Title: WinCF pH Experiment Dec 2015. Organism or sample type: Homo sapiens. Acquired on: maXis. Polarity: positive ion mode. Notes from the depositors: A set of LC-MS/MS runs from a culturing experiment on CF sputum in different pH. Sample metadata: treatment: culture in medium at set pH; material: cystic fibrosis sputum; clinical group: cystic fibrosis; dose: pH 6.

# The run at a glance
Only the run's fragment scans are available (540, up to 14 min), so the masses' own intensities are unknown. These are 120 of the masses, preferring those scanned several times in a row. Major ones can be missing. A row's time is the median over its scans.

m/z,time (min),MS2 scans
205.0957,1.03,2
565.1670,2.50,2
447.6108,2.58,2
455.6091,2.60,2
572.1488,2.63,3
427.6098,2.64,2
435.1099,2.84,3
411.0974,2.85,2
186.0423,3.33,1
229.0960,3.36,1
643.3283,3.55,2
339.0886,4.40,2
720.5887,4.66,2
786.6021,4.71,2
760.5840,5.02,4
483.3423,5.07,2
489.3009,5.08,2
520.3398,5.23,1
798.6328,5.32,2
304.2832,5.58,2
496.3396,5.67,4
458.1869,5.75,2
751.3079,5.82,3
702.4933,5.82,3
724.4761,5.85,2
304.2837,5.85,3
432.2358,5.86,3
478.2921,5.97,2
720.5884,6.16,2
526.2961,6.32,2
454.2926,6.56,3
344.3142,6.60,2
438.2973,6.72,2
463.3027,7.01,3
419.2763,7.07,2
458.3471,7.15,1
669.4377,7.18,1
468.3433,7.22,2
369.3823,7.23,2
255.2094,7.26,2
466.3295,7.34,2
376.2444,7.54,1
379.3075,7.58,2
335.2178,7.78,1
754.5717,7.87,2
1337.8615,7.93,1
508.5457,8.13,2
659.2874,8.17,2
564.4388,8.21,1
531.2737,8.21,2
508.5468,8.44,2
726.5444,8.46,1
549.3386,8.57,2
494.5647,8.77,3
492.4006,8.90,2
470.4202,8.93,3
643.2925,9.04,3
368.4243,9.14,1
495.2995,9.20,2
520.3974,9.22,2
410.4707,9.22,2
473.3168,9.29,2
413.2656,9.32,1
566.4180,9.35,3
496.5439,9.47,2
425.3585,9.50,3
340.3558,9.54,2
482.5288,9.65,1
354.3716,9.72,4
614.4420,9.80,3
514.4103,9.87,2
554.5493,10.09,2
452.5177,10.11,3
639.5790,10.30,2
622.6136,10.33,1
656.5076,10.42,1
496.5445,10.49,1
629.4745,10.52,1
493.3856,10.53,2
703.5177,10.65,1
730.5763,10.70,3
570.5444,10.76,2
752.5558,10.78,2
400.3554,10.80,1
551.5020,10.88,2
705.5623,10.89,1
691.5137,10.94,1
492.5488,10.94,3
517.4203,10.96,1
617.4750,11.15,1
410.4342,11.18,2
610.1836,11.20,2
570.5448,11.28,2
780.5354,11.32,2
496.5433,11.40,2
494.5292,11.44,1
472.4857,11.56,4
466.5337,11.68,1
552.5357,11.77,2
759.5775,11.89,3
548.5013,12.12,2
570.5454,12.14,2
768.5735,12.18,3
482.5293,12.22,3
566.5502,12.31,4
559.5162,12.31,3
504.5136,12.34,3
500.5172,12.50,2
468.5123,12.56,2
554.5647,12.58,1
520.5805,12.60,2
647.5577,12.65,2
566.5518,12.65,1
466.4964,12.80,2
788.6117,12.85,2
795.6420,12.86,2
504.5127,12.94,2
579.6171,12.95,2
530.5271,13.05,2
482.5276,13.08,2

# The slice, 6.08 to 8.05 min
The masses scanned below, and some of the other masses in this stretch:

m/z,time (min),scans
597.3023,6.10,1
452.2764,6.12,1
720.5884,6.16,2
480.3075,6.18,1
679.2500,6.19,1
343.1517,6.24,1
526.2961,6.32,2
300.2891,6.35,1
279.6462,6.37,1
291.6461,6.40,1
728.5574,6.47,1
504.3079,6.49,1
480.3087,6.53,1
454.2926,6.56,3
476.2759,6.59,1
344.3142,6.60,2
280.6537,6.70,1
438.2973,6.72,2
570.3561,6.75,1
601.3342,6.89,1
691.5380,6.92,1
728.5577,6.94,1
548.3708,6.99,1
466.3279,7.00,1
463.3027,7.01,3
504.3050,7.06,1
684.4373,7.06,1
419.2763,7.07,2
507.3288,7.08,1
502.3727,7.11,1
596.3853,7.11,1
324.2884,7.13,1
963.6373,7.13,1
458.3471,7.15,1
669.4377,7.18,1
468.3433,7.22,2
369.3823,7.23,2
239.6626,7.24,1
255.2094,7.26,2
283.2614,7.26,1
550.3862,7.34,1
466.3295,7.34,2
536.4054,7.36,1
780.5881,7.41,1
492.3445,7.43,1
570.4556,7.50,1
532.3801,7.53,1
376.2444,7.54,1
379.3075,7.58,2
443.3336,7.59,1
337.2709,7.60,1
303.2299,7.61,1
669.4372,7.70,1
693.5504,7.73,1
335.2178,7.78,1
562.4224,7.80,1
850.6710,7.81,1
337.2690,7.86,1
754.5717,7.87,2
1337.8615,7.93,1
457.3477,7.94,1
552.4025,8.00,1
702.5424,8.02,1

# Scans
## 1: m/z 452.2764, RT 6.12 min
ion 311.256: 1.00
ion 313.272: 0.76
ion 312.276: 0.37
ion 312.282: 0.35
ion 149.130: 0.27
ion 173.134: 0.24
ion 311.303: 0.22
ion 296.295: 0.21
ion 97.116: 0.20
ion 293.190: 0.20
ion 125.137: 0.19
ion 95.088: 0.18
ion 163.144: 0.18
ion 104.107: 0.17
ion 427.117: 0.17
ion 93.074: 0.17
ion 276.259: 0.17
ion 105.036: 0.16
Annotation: lysophosphatidylethanolamine; LPE 16:1; C21H42NO7P; [M+H]+. The chain is known only by its carbons and double bonds.
Annotated peaks: 313.272 C19H37O3+; 311.256 C19H35O3+; 296.295 C19H38NO+

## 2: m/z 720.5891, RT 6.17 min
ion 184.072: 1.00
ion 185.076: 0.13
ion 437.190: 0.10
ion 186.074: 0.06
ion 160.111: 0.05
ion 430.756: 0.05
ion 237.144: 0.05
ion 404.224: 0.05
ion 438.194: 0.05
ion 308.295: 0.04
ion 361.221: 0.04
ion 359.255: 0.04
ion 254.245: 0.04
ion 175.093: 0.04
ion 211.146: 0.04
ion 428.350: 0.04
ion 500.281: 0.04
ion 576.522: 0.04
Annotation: Lipid: PC O-32:0 (C40H82NO7P, [M+H]+).
Annotated peaks: 359.255 C23H35O3+; 308.295 C20H38NO+; 184.072 C5H15NO4P+; 160.111 C11H14N+

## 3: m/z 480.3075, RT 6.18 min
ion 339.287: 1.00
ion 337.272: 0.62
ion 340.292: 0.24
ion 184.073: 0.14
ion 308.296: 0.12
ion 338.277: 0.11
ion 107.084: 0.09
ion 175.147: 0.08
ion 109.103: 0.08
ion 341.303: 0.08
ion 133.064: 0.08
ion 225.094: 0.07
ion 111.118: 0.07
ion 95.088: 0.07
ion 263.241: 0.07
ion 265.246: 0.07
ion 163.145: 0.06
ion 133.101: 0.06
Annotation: Ion formula C23H47NO7P+; adduct and structure open. Confidence 0.98.
Annotated peaks: 341.303 C21H41O3+; 339.287 C21H39O3+; 337.272 C21H37O3+; 308.296 C20H38NO+; 184.073 C5H15NO4P+; 175.147 C13H19+; 133.101 C10H13+; 133.064 C9H9O+

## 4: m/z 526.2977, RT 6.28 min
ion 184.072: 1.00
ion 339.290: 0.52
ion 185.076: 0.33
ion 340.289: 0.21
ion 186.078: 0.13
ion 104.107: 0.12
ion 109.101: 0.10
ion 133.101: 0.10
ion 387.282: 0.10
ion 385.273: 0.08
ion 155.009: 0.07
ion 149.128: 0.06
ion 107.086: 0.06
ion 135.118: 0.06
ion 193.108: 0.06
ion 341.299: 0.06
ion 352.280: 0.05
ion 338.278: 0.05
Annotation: By mass alone: 133.101 C10H13+, 109.101 C8H13+, 104.107 C5H14NO+.

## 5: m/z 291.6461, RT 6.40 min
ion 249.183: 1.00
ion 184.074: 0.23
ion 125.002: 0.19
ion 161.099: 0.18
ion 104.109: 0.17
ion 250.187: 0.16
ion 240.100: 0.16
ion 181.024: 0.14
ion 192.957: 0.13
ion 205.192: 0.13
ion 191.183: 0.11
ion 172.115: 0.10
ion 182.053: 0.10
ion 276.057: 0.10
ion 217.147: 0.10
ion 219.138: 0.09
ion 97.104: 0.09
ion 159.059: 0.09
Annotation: No annotation.

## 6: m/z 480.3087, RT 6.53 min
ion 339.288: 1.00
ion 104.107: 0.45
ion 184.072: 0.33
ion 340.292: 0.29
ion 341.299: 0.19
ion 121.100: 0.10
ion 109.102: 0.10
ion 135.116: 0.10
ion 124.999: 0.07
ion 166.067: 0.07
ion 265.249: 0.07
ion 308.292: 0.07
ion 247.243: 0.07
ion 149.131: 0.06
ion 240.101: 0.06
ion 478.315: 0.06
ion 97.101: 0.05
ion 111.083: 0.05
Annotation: Ion formula C23H47NO7P+; adduct and structure open. Confidence 1.00.
Annotated peaks: 339.288 C21H39O3+; 308.292 C20H38NO+; 247.243 C18H31+; 184.072 C5H15NO4P+; 149.131 C11H17+; 135.116 C10H15+; 124.999 C2H6O4P+; 121.100 C9H13+; 109.102 C8H13+; 104.107 C5H14NO+; 97.101 C7H13+

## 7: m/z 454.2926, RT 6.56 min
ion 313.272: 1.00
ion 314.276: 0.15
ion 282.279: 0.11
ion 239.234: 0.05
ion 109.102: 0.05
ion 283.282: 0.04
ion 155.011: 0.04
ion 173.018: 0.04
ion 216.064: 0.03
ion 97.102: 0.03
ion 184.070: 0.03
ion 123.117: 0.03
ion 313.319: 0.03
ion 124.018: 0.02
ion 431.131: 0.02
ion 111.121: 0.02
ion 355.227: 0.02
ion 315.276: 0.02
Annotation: Fragments are those of a lysophosphatidylethanolamine. Mass fits LPE 16:0, C21H44NO7P, as [M+H]+.
Annotated peaks: 313.272 C19H37O3+; 282.279 C18H36NO+; 155.011 C3H8O5P+

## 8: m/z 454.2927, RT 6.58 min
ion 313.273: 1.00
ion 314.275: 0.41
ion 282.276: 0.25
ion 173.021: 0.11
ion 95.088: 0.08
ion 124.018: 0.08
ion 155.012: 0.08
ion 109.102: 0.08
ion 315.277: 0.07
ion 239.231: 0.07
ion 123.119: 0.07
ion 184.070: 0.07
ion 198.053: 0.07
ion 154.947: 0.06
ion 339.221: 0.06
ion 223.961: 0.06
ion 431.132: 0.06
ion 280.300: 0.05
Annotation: Ion formula C21H45NO7P+; adduct and structure open. This scan alone may not settle the call. Confidence 0.95.
Annotated peaks: 313.273 C19H37O3+; 280.300 C19H38N+; 198.053 C5H13NO5P+; 173.021 C3H10O6P+; 109.102 C8H13+

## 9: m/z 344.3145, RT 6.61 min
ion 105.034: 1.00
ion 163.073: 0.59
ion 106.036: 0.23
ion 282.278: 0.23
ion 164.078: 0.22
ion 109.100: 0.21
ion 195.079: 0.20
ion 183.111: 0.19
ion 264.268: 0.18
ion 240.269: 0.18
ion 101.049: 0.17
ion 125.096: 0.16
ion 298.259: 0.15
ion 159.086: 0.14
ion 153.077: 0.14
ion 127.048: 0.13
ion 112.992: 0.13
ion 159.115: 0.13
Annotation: Best ion formula, uncertain: C20H42NO3+. Much of the strong signal is not assigned to this ion.

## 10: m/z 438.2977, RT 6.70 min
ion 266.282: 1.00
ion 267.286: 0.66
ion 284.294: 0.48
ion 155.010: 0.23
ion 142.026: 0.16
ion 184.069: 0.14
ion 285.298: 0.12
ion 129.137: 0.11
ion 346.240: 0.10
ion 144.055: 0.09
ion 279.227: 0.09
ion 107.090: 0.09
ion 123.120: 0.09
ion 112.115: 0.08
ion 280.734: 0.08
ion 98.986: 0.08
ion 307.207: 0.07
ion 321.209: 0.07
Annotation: A weak lead: LPE O-16:1, C21H44NO6P, [M+H]+. Confidence 0.58.
Annotated peaks: 284.294 C18H38NO+; 266.282 C18H36N+; 155.010 C3H8O5P+; 142.026 C2H9NO4P+

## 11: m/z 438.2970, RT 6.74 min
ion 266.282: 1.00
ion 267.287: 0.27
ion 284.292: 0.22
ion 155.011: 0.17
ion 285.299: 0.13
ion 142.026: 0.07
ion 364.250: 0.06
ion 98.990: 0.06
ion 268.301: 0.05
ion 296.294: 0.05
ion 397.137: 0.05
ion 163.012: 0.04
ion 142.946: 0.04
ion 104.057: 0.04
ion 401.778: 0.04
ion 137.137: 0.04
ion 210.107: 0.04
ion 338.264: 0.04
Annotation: Ion formula C21H45NO6P+; adduct and structure open. Confidence 0.93.
Annotated peaks: 296.294 C19H38NO+; 266.282 C18H36N+; 142.026 C2H9NO4P+

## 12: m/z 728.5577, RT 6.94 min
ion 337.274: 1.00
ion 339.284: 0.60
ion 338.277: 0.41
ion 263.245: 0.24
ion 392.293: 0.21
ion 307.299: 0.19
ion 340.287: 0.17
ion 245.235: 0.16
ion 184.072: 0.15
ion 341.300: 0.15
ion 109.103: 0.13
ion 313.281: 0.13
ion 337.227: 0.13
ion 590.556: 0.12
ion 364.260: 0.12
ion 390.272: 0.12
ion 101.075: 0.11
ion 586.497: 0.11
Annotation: Ion C41H79NO7P+, likely [M+H]+ of C41H78NO7P; structure open. Confidence 0.80.
Annotated peaks: 586.497 C34H69NO4P+; 390.272 C24H38O4+•; 337.274 C21H37O3+; 307.299 C21H39O+; 184.072 C5H15NO4P+

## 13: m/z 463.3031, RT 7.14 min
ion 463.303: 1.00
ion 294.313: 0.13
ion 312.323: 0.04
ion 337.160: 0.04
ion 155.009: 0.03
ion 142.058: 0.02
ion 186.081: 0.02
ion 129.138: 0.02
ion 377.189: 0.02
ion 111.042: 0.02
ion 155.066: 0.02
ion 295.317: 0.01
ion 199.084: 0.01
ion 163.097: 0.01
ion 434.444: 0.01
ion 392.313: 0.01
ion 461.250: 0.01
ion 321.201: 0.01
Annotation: By mass alone: 129.138 C7H17N2+.

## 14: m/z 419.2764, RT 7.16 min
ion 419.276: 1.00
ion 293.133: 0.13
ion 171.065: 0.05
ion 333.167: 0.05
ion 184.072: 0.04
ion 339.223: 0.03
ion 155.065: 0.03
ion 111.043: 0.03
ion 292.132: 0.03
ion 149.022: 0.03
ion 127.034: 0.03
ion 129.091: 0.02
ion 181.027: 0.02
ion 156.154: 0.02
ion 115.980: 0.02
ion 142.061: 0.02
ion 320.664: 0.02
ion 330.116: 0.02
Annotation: Best ion formula, uncertain: C25H39O5+.

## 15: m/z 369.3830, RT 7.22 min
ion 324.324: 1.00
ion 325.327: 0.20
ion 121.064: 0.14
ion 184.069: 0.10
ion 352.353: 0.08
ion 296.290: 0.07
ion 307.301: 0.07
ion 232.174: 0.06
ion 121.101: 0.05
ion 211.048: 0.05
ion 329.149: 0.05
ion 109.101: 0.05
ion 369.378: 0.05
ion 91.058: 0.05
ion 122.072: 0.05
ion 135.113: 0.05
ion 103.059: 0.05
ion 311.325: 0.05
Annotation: Best ion formula, uncertain: C23H49N2O+. Confidence 0.87.
Candidates for C23H48N2O [M+H]+, with the chance of each: Stearamidopropyl dimethylamine, CCCCCCCCCCCCCCCCCC(=O)NCCCN(C)C, p=0.24; N-[3-(dimethylamino)propyl]-16-methylheptadecanamide, CC(C)CCCCCCCCCCCCCCC(=O)NCCCN(C)C, p=0.06; something else, p=0.70
Annotated peaks: 369.378 C23H49N2O+ (precursor); 324.324 C21H42NO+ loss of C2H7N; 121.101 C9H13+; 109.101 C8H13+

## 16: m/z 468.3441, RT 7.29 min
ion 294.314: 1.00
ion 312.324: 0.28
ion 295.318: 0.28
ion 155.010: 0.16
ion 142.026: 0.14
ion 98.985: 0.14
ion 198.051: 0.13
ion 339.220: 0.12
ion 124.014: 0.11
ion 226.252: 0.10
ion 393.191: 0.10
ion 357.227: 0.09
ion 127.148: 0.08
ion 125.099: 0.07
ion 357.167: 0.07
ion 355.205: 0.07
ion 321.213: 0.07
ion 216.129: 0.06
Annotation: Likely the lipid LPE O-18:0 (C23H50NO6P, [M+H]+). This scan alone may not settle the call. Confidence 0.74.
Annotated peaks: 312.324 C20H42NO+; 294.314 C20H40N+; 226.252 C15H32N+; 198.051 C5H13NO5P+; 155.010 C3H8O5P+; 142.026 C2H9NO4P+; 127.148 C9H19+; 124.014 C2H7NO3P+; 98.985 H4O4P+

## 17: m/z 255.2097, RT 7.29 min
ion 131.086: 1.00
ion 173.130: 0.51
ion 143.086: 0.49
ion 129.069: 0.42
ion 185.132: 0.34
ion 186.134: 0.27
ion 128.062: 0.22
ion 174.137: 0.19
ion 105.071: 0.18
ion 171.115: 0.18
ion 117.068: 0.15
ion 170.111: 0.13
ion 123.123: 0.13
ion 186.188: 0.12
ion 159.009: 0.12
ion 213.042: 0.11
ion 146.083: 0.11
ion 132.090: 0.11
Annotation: Best ion formula, uncertain: C19H27+. This scan alone may not settle the call.

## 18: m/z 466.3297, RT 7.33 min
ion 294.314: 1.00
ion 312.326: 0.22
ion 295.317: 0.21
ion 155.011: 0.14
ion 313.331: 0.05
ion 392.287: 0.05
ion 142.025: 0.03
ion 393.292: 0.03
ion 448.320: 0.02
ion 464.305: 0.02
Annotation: Ion C23H49NO6P+, likely [M+H]+ of C23H48NO6P; structure open. Confidence 0.96. Class: Glycerophospholipids.
Candidates for C23H48NO6P [M+H]+, with the chance of each: CCCCCCCCC=CCCCCCCCCNCCOP(=O)(O)OCC(O)CO (in silico), p=0.09; something else, p=0.91
Annotated peaks: 312.326 C20H42NO+; 294.314 C20H40N+; 155.011 C3H8O5P+

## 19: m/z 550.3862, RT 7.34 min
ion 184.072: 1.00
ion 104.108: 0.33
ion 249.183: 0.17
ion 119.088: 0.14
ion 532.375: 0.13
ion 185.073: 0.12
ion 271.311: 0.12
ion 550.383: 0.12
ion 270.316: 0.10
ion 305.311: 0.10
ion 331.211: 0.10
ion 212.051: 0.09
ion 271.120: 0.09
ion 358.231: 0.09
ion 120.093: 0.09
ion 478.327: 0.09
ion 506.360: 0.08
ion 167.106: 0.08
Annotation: Fragments are those of a lysophosphatidylcholine. Mass fits LPC 20:1, C28H56NO7P, as [M+H]+.
Annotated peaks: 550.383 C28H57NO7P+ (precursor); 532.375 C28H55NO6P+ loss of H2O; 506.360 C26H53NO6P+ loss of C2H4O; 478.327 C24H49NO6P+ loss of C4H8O; 270.316 C18H40N+; 249.183 C16H25O2+; 184.072 C5H15NO4P+; 167.106 C10H15O2+; 104.108 C5H14NO+

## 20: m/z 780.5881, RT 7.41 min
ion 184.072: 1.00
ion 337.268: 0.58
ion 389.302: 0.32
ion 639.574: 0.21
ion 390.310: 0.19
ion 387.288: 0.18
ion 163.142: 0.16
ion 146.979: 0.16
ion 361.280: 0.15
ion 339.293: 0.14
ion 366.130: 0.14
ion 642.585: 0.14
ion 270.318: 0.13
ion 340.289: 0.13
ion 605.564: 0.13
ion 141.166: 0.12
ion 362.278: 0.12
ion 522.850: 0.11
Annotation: Best ion formula, uncertain: C45H83NO7P+. Confidence 0.75.
Annotated peaks: 390.310 C21H45NO3P+; 389.302 C25H41O3+; 387.288 C25H39O3+; 362.278 C23H38O3+•; 339.293 C24H37N+•; 184.072 C5H15NO4P+

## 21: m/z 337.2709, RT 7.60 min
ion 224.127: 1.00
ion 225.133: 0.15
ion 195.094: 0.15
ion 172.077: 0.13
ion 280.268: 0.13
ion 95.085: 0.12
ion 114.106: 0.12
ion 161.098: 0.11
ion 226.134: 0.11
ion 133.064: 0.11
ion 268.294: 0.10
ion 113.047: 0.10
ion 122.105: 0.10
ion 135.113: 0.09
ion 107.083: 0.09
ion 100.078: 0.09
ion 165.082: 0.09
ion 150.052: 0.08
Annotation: By mass alone: 95.085 C7H11+.

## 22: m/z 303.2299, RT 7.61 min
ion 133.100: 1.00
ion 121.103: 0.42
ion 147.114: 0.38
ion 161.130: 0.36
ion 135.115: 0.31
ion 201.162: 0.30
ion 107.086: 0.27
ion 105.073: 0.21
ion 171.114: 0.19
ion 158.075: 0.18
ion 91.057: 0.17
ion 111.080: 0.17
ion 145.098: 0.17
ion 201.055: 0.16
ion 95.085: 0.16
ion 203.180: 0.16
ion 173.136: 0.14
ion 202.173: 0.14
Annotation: Ion formula C20H31O2+; adduct and structure open. Much of the strong signal is not assigned to this ion.

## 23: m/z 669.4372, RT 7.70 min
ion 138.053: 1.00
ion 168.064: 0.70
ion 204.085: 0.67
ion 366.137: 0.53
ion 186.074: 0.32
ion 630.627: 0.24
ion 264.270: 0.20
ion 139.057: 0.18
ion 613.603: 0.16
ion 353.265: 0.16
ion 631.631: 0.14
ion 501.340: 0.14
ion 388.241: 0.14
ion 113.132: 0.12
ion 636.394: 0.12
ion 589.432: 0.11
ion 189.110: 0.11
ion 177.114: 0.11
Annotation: By mass alone: 113.132 C8H17+.

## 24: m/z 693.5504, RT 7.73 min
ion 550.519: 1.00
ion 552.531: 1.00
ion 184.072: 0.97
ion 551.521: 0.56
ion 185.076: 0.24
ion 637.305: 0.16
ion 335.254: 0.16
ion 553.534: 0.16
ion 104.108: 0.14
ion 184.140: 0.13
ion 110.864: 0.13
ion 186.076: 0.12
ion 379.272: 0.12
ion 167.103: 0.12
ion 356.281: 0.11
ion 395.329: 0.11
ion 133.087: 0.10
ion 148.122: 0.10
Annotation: Neutral losses: C2H8NO4P to 552.531.

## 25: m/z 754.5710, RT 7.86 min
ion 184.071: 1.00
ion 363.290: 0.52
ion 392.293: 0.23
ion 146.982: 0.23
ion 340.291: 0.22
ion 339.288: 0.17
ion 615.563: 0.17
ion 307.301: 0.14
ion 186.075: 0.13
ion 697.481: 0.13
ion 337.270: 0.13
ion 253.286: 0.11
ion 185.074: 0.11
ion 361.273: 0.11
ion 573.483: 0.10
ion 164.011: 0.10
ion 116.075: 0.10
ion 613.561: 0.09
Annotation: Best ion formula, uncertain: C43H81NO7P+.
Annotated peaks: 573.483 C37H65O4+; 363.290 C23H39O3+; 361.273 C23H37O3+; 339.288 C21H39O3+; 337.270 C21H37O3+; 253.286 C18H37+; 184.071 C5H15NO4P+; 164.011 C4H7NO4P+; 146.982 C4H4O4P+

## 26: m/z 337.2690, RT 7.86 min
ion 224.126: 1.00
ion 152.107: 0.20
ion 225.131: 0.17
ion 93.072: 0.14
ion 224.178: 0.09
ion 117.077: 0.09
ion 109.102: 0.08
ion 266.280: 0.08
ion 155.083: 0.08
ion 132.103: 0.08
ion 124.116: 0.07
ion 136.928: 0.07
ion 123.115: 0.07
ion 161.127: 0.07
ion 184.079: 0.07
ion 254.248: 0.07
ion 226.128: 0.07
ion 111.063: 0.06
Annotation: Unknown.

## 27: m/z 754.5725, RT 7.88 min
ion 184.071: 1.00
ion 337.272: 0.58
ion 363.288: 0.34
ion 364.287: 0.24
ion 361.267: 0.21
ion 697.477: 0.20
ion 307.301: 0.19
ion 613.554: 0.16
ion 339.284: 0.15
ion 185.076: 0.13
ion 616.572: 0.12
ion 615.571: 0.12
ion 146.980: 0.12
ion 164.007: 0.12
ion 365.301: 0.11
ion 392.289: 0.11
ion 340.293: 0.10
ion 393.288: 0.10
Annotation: Best ion formula, uncertain: C43H81NO7P+. Confidence 0.72.
Annotated peaks: 615.571 C41H75O3+; 613.554 C41H73O3+; 392.289 C20H43NO4P+; 365.301 C23H41O3+; 363.288 C23H39O3+; 337.272 C21H37O3+; 307.301 C21H39O+; 184.071 C5H15NO4P+

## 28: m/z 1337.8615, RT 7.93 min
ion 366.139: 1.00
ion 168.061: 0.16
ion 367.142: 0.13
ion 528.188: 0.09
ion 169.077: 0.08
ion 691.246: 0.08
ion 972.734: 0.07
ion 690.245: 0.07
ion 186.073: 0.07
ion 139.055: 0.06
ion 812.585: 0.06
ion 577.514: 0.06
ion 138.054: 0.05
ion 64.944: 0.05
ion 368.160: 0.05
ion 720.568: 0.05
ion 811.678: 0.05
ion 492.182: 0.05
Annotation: Ion C68H125N2O23+, likely [M+H]+ of C68H124N2O23; structure open. Confidence 0.75. Class: Sphingolipids.
Candidates for C68H124N2O23 [M+H]+, with the chance of each: Gb4Cer d18:1/24:1, CCCCCCCCC=CCCCCCCCCCCCCCC(=O)NC(COC1OC(CO)C(OC2OC(CO)C(OC3OC(CO)C(O)C(OC4OC(CO)C(O)C(O)C4NC(C)=O)C3O)C(O)C2O)C(O)C1O)C(O)C=CCCCCCCCCCCCCC, p=0.15; GA1 d20:0/22:2, CCCCCC=CCC=CCCCCCCCCCCCC(=O)NC(COC1OC(CO)C(OC2OC(CO)C(OC3OC(CO)C(O)C(OC4OC(CO)C(O)C(O)C4O)C3NC(C)=O)C(O)C2O)C(O)C1O)C(O)CCCCCCCCCCCCCCCCC, p=0.10; GA1 d18:1/24:1, CCCCCCCCC=CCCCCCCCCCCCCCC(=O)NC(COC1OC(CO)C(OC2OC(CO)C(OC3OC(CO)C(O)C(OC4OC(CO)C(O)C(O)C4O)C3NC(C)=O)C(O)C2O)C(O)C1O)C(O)C=CCCCCCCCCCCCCC, p=0.10; iGb4Cer d18:1/24:1, CCCCCCCCC=CCCCCCCCCCCCCCC(=O)NC(COC1OC(CO)C(OC2OC(CO)C(O)C(OC3OC(CO)C(O)C(OC4OC(CO)C(O)C(O)C4NC(C)=O)C3O)C2O)C(O)C1O)C(O)C=CCCCCCCCCCCCCC, p=0.05; GA1 d20:1/22:1, CCCCCCCCC=CCCCCCCCCCCCC(=O)NC(COC1OC(CO)C(OC2OC(CO)C(OC3OC(CO)C(O)C(OC4OC(CO)C(O)C(O)C4O)C3NC(C)=O)C(O)C2O)C(O)C1O)C(O)C=CCCCCCCCCCCCCCCC, p=0.04; something else, p=0.56
Annotated peaks: 972.734 C54H102NO13+; 366.139 C14H24NO10+; 138.054 C7H8NO2+

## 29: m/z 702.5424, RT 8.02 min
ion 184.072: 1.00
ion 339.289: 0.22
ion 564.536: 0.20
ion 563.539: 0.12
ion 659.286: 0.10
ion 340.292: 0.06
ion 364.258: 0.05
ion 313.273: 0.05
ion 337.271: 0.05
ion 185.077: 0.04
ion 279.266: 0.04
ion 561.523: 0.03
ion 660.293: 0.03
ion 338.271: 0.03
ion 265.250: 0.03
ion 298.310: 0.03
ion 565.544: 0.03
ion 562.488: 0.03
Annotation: Ion formula C39H77NO7P+; adduct and structure open. Confidence 1.00.
Annotated peaks: 564.536 C36H70NO3+; 563.539 C37H71O3+; 364.258 C18H39NO4P+; 339.289 C21H39O3+; 337.271 C21H37O3+; 313.273 C19H37O3+; 184.072 C5H15NO4P+

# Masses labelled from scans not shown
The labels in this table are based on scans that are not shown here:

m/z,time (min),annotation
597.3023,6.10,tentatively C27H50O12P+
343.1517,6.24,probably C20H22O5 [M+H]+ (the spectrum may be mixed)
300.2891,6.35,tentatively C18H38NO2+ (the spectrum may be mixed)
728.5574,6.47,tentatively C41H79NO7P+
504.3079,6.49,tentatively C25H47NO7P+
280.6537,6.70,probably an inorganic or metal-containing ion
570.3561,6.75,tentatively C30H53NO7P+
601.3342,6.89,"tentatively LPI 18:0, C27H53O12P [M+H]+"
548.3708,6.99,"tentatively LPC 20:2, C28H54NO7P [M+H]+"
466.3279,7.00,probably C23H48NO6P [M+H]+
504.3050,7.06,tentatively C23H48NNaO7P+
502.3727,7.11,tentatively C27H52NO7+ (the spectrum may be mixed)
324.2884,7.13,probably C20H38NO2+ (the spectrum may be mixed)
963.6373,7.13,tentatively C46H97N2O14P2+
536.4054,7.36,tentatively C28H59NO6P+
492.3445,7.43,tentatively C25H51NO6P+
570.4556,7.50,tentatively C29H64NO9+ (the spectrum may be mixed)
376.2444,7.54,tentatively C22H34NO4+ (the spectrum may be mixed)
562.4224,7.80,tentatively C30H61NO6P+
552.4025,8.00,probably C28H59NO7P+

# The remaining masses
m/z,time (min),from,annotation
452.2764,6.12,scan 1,"LPE 16:1, C21H42NO7P [M+H]+"
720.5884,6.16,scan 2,"PC O-32:0, C40H82NO7P [M+H]+"
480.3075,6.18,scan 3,C23H47NO7P+
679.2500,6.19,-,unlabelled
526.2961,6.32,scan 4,unlabelled
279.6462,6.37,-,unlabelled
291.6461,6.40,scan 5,unlabelled
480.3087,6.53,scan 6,C23H47NO7P+
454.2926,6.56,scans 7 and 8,"LPE 16:0, C21H44NO7P [M+H]+"
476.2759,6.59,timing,probably [M+Na]+ of the molecule that gives 454.2926 (LPE 16:0)
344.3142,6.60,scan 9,tentatively C20H42NO3+ (the spectrum may be mixed)
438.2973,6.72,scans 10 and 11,"tentatively LPE O-16:1, C21H44NO6P [M+H]+"
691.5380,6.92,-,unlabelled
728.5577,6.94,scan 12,probably C41H78NO7P [M+H]+
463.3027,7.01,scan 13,unlabelled
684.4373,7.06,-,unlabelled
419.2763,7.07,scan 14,tentatively C25H39O5+
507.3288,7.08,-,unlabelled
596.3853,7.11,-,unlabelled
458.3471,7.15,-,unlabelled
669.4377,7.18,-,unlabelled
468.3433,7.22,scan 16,"likely LPE O-18:0, C23H50NO6P [M+H]+"
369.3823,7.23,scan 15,tentatively C23H49N2O+
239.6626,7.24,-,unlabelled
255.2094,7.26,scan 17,tentatively C19H27+
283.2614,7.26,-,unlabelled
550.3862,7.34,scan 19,"LPC 20:1, C28H56NO7P [M+H]+"
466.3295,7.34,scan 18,probably C23H48NO6P [M+H]+
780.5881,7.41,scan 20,tentatively C45H83NO7P+
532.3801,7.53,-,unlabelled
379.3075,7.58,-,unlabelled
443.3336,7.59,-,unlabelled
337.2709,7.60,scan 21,unlabelled
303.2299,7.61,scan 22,probably C20H31O2+ (the spectrum may be mixed)
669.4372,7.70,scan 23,unlabelled
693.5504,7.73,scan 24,unlabelled
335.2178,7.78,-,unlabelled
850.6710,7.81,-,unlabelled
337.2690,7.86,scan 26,unlabelled
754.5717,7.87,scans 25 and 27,tentatively C43H81NO7P+
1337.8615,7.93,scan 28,probably C68H124N2O23 [M+H]+
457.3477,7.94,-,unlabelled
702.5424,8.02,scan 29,C39H77NO7P+

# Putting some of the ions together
- At 6.56 min, 2 masses probably come from one molecule, LPE 16:0 (C21H44NO7P): 454.2926 [M+H]+ and 476.2759 [M+Na]+.